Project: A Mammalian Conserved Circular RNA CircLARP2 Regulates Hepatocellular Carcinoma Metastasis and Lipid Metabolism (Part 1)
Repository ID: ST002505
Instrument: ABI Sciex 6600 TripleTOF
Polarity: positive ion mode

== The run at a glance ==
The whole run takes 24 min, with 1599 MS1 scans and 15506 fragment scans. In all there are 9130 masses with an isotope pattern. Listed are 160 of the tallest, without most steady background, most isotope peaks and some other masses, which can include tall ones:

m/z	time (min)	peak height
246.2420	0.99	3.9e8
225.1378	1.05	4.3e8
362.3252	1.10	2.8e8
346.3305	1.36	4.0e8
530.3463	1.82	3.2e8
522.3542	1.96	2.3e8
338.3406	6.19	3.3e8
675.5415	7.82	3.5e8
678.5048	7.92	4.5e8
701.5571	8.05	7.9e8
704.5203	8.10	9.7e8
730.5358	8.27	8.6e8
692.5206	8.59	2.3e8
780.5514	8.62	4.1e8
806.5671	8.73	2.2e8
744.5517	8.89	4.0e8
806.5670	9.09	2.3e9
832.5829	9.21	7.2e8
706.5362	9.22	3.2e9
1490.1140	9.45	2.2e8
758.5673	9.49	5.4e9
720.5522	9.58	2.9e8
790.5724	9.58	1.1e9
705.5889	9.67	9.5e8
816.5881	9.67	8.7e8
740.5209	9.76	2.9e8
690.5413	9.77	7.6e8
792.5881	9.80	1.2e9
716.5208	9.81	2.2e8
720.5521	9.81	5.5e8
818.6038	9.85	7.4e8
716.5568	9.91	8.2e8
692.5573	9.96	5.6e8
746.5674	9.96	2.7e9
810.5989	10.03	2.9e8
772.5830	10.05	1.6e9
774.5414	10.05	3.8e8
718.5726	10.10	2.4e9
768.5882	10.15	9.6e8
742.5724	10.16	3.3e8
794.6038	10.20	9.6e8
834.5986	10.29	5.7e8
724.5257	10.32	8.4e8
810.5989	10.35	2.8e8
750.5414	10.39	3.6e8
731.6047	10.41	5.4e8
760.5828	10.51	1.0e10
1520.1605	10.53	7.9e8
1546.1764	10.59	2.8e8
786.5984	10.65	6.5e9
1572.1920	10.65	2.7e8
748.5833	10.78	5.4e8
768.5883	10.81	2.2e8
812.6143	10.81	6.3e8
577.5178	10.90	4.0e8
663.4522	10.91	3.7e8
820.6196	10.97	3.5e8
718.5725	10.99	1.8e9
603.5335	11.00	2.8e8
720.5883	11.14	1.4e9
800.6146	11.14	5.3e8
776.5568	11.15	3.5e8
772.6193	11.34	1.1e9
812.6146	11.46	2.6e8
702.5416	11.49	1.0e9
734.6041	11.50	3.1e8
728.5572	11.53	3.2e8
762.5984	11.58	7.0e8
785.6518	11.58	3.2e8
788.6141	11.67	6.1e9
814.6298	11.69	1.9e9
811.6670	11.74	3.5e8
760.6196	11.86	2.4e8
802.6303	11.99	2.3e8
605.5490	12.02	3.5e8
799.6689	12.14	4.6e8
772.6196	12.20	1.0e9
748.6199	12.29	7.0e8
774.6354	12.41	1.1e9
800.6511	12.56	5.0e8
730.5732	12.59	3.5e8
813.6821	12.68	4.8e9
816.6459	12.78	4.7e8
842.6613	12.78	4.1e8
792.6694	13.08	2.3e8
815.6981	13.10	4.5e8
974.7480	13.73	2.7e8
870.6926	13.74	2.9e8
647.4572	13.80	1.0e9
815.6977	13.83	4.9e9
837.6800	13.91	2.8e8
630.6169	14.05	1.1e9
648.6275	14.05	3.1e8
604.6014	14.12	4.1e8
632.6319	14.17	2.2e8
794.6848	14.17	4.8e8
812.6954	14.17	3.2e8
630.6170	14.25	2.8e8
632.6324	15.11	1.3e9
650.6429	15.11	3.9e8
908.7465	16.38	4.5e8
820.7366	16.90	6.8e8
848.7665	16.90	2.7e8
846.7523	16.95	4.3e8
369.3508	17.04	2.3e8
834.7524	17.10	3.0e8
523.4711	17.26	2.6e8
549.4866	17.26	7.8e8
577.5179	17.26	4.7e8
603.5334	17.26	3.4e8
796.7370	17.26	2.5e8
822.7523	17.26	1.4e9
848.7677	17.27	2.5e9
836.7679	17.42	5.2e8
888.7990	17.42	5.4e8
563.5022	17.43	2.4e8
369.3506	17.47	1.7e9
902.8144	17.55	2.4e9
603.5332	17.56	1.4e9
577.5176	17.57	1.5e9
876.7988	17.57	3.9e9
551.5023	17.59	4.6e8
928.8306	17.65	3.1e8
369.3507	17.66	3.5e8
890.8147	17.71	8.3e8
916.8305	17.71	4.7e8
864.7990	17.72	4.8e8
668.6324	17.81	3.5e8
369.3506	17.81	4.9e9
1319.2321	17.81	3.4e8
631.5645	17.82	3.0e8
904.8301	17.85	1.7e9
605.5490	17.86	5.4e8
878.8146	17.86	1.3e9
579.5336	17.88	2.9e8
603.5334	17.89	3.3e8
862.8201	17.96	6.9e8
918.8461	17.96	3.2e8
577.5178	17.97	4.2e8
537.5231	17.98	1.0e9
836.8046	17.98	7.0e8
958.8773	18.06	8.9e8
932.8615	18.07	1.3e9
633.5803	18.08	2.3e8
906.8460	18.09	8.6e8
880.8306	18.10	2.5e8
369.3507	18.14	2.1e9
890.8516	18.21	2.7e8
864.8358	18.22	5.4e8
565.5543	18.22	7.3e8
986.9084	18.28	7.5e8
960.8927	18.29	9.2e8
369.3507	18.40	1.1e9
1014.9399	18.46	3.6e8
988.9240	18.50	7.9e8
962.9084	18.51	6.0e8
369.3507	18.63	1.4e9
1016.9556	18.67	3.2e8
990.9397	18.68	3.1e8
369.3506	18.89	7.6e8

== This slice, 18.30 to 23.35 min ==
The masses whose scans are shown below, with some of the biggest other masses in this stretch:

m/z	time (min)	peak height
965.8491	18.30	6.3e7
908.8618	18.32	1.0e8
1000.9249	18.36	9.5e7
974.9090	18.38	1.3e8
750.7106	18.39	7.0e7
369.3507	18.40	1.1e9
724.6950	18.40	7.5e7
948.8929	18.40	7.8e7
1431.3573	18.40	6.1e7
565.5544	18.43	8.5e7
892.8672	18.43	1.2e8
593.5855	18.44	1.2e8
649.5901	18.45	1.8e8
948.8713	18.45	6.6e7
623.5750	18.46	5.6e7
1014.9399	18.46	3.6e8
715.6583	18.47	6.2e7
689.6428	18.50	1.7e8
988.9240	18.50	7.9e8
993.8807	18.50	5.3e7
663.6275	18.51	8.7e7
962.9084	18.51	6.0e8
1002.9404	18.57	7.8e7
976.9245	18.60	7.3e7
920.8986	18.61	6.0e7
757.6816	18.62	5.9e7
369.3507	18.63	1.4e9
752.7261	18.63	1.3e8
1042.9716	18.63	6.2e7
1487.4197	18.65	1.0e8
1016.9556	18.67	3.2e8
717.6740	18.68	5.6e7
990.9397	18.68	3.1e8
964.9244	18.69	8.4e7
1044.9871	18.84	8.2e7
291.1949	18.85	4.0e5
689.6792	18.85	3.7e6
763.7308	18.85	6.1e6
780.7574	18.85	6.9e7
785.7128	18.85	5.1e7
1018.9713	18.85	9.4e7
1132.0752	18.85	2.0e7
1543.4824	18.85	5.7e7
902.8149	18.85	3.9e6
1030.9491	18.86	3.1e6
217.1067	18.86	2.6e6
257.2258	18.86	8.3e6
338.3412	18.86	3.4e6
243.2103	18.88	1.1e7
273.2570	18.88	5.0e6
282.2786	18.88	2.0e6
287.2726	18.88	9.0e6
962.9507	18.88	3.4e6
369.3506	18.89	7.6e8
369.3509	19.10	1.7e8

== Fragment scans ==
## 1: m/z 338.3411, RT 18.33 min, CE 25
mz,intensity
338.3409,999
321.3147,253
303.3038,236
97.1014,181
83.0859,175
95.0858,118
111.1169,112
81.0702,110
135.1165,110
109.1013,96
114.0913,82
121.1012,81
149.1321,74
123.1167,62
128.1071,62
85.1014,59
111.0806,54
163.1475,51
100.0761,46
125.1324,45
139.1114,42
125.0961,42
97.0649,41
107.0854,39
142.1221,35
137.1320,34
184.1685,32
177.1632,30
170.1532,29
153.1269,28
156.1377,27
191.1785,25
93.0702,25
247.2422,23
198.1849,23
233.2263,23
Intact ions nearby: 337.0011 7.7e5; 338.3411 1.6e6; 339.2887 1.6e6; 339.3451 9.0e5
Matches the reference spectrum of FA 22:1 amide: C22H43NO, ion [M+H]+.

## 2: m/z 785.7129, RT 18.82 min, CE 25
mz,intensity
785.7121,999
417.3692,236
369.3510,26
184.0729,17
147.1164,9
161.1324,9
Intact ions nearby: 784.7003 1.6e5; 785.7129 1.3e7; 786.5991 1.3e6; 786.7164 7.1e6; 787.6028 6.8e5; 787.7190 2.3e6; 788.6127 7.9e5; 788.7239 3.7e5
Ion formula probably C53H94NaO2+.

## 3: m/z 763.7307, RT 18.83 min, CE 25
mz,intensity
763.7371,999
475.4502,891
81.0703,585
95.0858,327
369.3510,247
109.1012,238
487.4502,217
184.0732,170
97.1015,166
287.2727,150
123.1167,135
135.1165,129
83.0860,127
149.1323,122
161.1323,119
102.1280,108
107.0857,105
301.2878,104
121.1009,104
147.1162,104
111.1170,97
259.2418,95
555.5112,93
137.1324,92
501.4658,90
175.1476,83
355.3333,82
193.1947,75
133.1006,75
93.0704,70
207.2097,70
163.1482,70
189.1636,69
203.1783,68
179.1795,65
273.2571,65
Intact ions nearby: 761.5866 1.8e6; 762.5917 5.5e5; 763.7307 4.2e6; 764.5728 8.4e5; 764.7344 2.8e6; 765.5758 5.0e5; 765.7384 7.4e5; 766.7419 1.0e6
Elutes with scan 2, and the two masses fit one molecule, C53H94O2, as [M+Na]+ there and [M+H]+ here. That would make the ion C53H95O2+.

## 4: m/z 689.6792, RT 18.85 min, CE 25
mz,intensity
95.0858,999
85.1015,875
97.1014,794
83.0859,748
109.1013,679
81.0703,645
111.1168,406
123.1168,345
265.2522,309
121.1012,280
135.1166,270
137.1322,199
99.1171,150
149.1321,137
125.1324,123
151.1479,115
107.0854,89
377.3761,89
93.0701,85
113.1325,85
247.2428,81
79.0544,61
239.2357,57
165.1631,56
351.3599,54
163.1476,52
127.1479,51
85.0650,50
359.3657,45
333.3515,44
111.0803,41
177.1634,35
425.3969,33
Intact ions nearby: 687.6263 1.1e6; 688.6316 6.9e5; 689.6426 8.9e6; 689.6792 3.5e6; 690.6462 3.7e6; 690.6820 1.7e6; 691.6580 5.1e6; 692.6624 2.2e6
Fragments: 97.1014 C7H13+, 95.0858 C7H11+, 85.1015 C6H13+, 83.0859 C6H11+. Ion formula probably C46H89O3+. The spectrum may be mixed.

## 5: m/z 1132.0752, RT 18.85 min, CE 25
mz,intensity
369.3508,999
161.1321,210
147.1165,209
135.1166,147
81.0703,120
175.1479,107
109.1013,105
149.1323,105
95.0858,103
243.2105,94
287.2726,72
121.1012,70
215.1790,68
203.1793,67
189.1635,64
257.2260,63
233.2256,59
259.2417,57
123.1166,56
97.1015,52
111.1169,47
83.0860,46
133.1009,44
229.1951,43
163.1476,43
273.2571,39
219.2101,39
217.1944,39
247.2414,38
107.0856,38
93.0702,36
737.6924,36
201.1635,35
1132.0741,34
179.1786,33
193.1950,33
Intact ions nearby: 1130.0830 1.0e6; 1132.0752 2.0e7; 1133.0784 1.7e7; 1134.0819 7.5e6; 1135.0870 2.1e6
Low-mass fragments fit 161.1321 C12H17+, 147.1165 C11H15+, 135.1166 C10H15+, 109.1013 C8H13+, 81.0703 C6H9+. No formula scored well. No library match.

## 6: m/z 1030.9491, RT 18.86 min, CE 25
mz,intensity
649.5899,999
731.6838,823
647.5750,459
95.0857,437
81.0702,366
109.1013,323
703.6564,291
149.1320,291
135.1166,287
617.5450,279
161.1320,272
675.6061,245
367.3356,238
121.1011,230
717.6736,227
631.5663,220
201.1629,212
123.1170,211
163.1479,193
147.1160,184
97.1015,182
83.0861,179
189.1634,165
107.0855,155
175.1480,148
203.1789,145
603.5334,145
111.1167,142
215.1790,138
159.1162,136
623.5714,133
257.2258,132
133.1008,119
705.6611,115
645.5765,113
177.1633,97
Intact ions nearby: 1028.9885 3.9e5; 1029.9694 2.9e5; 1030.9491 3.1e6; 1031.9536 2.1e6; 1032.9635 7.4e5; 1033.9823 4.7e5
Low-mass fragments fit 135.1166 C10H15+, 121.1011 C9H13+, 109.1013 C8H13+, 95.0857 C7H11+, 81.0702 C6H9+. No formula scored well. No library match.

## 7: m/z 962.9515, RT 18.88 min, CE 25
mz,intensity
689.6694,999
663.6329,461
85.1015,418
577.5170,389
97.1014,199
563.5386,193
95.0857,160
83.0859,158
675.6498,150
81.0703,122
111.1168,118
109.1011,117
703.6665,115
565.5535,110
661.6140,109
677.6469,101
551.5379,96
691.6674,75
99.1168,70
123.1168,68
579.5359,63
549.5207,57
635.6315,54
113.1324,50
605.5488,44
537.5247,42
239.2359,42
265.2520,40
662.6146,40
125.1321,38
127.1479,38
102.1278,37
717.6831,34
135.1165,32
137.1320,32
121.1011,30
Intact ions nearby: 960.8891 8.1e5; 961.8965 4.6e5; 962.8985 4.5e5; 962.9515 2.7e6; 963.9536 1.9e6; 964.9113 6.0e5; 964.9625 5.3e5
Low-mass fragments fit 97.1014 C7H13+, 95.0857 C7H11+, 85.1015 C6H13+, 83.0859 C6H11+, 81.0703 C6H9+. No formula scored well. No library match.

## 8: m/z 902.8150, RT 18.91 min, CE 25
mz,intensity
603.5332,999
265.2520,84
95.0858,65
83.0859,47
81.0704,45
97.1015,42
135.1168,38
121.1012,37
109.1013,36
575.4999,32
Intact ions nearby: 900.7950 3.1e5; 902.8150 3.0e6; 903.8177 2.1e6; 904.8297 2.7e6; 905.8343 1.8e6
Level 3: TG 54:3 | C57H104O6 | [M+NH4]+. Sum composition; the individual chains are not resolved.

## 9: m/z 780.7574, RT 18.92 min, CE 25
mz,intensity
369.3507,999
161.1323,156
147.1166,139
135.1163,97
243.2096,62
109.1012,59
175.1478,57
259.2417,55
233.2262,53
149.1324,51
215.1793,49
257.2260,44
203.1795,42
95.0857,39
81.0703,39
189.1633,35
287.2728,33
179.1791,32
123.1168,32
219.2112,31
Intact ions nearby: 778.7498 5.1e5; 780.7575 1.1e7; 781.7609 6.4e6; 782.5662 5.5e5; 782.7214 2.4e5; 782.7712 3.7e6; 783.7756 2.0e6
Comes out with scan 2, and the two masses fit one molecule, C53H94O2, as [M+Na]+ there and [M+NH4]+ here. Peaks explained: 369.3507 C27H45+, 161.1323 C12H17+, 147.1166 C11H15+. Probably CE 26:1, C53H94O2, as [M+NH4]+. Estimated probability 0.72.

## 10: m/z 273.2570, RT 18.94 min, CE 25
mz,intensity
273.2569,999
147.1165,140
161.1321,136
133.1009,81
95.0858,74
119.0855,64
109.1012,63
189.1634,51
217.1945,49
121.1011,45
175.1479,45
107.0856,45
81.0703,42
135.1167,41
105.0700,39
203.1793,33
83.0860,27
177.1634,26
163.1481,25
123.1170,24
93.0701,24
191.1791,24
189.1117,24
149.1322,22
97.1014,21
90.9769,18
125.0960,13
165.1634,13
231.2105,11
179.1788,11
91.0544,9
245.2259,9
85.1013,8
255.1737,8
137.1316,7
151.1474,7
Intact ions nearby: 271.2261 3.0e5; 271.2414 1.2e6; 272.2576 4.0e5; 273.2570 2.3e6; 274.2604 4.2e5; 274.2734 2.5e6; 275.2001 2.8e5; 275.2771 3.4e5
Ion formula C20H33+; adduct and structure open. Estimated probability 1.00.

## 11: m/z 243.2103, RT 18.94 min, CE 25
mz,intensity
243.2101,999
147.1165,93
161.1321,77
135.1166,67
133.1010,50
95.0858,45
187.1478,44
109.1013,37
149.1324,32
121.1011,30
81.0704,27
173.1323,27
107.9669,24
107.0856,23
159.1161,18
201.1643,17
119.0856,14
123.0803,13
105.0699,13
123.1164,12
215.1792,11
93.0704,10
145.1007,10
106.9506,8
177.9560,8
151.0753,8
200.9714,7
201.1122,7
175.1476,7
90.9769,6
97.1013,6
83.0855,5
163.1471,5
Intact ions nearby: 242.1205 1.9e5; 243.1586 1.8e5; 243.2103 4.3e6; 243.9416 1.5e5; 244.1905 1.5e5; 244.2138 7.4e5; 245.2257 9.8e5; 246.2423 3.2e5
Ion formula C18H27+; adduct and structure open. Estimated probability 1.00.

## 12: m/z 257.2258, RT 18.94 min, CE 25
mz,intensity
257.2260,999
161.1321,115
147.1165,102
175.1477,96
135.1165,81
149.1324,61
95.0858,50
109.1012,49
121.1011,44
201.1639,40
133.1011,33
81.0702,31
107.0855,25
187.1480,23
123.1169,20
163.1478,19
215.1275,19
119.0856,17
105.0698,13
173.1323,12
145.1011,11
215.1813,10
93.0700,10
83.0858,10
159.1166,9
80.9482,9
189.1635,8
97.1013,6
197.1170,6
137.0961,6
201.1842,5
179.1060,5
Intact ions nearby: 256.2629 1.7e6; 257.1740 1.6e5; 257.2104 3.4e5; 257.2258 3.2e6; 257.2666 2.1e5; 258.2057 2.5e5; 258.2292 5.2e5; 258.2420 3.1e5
Ion formula C19H29+; adduct and structure open. Estimated probability 1.00. Likely class: Steroids and steroid derivatives.

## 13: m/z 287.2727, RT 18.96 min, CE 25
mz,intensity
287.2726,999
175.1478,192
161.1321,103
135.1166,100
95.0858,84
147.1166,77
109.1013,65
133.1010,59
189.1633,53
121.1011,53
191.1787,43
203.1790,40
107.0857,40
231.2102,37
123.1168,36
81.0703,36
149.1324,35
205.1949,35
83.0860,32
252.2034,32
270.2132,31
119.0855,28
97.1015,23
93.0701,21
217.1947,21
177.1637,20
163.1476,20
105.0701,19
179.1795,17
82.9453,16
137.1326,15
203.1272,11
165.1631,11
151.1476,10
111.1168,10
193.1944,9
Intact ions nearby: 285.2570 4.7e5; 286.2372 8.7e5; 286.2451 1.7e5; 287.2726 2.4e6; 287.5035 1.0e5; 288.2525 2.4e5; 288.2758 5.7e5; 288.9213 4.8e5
Assigned ions: 175.1478 C13H19+, 161.1321 C12H17+. Ion formula C21H35+; adduct and structure open. Estimated probability 0.99.

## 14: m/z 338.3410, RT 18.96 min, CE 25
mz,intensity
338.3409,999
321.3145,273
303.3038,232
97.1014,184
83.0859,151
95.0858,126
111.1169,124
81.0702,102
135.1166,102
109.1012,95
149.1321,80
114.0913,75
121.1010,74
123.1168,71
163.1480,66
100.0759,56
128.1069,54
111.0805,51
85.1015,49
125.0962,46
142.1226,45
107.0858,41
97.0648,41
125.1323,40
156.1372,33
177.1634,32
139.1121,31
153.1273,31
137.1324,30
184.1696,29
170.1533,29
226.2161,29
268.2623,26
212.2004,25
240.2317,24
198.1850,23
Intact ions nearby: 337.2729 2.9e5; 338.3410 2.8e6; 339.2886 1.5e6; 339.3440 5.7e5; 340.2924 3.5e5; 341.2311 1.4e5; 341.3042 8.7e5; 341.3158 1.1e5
Assigned ions: 321.3145 C22H41O+, 111.1169 C8H15+, 97.1014 C7H13+, 95.0858 C7H11+, 83.0859 C6H11+, 81.0702 C6H9+. C22H44NO+; most likely C22H43NO as [M+H]+. No structure assigned. Estimated probability 0.99. Likely class: Fatty Acyls.

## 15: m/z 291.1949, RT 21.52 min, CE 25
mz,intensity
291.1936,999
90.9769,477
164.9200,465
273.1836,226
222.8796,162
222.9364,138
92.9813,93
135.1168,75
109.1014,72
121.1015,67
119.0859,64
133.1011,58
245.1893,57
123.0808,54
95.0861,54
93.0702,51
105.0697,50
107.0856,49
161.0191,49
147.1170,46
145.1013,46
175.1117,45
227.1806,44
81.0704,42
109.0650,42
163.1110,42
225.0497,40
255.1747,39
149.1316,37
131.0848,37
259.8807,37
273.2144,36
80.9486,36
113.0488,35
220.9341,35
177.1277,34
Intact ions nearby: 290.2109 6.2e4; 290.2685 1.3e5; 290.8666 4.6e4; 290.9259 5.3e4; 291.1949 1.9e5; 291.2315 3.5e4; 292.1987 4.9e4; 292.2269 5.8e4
Mass differences fit CH2O2 to 245.1893. Low-mass fragments fit 135.1168 C10H15+, 133.1011 C10H13+, 121.1015 C9H13+, 119.0859 C9H11+, 109.1014 C8H13+. No formula scored well. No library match.

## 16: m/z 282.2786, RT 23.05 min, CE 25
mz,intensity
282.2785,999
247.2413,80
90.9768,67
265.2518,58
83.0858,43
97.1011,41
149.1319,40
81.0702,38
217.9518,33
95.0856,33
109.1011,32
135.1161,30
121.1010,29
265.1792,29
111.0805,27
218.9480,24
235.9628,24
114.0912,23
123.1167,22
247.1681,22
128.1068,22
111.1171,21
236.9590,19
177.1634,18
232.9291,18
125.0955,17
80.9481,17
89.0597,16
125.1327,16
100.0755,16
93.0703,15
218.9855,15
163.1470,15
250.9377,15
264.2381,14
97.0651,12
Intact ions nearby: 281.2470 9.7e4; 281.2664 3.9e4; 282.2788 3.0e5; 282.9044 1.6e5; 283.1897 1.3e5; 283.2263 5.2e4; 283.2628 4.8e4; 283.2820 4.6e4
Fragment formulas: 265.2518 C18H33O+, 247.2413 C18H31+, 149.1319 C11H17+, 97.1011 C7H13+, 83.0858 C6H11+, 81.0702 C6H9+. Ion formula C18H36NO+; adduct and structure open. Possibly formed in the source. Estimated probability 1.00.

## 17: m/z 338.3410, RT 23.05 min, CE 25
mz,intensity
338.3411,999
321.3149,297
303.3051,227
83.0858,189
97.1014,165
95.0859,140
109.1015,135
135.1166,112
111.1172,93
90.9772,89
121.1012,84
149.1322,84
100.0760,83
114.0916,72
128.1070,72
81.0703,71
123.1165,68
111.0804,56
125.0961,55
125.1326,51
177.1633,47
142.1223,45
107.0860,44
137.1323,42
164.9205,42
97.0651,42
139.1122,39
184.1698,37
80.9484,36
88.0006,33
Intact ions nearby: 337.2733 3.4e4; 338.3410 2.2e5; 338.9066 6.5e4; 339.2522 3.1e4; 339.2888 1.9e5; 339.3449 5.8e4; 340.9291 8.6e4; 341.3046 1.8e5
C22H44NO+; most likely C22H43NO as [M+H]+. No structure assigned. Estimated probability 0.96.

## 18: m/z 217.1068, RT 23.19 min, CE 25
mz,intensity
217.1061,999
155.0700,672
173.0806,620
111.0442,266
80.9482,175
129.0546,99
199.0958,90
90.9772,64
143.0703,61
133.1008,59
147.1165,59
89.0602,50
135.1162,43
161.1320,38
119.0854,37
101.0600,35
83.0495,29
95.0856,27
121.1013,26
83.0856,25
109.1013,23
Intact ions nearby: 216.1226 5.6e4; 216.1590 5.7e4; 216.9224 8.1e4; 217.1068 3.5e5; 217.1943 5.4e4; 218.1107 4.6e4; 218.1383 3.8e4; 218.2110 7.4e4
Assigned product ions: 173.0806 C8H13O4+, 155.0700 C8H11O3+, 129.0546 C6H9O3+, 111.0442 C6H7O2+. Ion formula C10H17O5+; adduct and structure open. Estimated probability 0.95.

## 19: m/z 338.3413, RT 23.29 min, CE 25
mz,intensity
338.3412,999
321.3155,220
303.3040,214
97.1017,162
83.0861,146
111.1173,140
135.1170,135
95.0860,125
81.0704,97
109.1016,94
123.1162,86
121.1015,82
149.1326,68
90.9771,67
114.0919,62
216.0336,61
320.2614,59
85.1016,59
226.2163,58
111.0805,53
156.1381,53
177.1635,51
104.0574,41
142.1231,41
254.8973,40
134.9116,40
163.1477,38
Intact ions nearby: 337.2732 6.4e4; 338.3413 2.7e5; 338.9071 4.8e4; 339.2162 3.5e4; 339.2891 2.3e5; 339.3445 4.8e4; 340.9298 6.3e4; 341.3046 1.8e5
[M+H]+ of FA 22:1 amide, C22H43NO. Estimated probability 0.93.

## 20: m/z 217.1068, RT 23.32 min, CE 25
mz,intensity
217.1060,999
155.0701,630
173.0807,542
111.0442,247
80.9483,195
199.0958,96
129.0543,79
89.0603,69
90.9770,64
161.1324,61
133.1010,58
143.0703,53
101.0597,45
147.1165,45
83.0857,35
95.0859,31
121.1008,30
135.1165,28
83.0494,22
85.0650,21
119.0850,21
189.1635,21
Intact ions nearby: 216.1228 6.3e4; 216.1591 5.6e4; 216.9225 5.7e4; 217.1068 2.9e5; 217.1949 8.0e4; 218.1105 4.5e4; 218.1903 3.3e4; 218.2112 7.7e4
Assigned ions: 173.0807 C8H13O4+, 155.0701 C8H11O3+. Ion formula C10H17O5+; adduct and structure open. Estimated probability 0.95.

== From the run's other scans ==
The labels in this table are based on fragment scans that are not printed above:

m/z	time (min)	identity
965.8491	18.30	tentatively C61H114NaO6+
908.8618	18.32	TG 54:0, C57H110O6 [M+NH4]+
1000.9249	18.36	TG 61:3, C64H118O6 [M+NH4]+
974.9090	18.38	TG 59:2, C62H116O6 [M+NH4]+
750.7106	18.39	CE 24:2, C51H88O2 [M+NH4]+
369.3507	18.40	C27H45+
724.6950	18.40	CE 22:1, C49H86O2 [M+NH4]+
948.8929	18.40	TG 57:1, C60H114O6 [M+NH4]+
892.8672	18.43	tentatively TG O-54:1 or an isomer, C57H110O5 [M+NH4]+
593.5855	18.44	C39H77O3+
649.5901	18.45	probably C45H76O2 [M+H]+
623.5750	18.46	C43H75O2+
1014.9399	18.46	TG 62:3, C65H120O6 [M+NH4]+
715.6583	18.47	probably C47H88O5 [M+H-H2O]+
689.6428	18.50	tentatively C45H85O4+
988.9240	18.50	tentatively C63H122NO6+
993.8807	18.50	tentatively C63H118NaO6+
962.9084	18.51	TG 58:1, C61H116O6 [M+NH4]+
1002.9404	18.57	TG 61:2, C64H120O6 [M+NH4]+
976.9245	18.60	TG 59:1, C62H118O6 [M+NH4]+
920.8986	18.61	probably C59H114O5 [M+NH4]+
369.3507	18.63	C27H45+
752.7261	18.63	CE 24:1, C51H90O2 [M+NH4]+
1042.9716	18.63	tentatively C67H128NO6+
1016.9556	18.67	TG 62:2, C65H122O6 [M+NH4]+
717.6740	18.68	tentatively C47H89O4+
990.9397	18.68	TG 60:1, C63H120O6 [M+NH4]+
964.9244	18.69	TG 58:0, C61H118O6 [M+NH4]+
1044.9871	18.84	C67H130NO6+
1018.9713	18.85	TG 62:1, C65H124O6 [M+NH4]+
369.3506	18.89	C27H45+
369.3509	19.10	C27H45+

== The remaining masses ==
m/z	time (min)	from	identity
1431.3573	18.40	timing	probably [2M+NH4]+ of the molecule that gives 724.6950 (CE 22:1)
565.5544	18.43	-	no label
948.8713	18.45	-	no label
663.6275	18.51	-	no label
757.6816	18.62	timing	probably [M+Na]+ of the molecule that gives 752.7261 (CE 24:1)
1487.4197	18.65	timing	probably [2M+NH4]+ of the molecule that gives 752.7261 (CE 24:1)
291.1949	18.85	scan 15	no label
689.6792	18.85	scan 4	tentatively C46H89O3+ (the spectrum may be mixed)
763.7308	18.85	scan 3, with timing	probably [M+H]+ of the molecule that gives 780.7574 (likely CE 26:1)
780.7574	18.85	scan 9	likely CE 26:1, C53H94O2 [M+NH4]+
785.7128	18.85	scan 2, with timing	probably [M+Na]+ of the molecule that gives 780.7574 (likely CE 26:1)
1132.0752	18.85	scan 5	no label
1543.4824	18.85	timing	probably [2M+NH4]+ of the molecule that gives 780.7574 (likely CE 26:1)
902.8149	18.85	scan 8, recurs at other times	TG 54:3, C57H104O6 [M+NH4]+ (perhaps background, or a peak's tail)
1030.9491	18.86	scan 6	no label
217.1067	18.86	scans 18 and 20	C10H17O5+
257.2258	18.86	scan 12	C19H29+
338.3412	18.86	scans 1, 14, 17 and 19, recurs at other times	putatively FA 22:1 amide, C22H43NO [M+H]+, usually a lab contaminant (perhaps background, or a peak's tail)
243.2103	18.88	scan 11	C18H27+
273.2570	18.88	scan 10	C20H33+
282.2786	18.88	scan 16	C18H36NO+
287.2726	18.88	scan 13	C21H35+
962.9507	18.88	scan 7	no label

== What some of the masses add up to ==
- At 18.40 min, 2 masses probably come from one molecule, CE 22:1 (C49H86O2): 724.6950 [M+NH4]+ and 1431.3573 [2M+NH4]+.
- At 18.63 min, 3 masses probably come from one molecule, CE 24:1 (C51H90O2): 752.7261 [M+NH4]+, 757.6816 [M+Na]+ and 1487.4197 [2M+NH4]+.
- At 18.85 min, 4 masses probably come from one molecule, likely CE 26:1 (C53H94O2): 780.7574 [M+NH4]+, 763.7308 [M+H]+, 785.7128 [M+Na]+ and 1543.4824 [2M+NH4]+.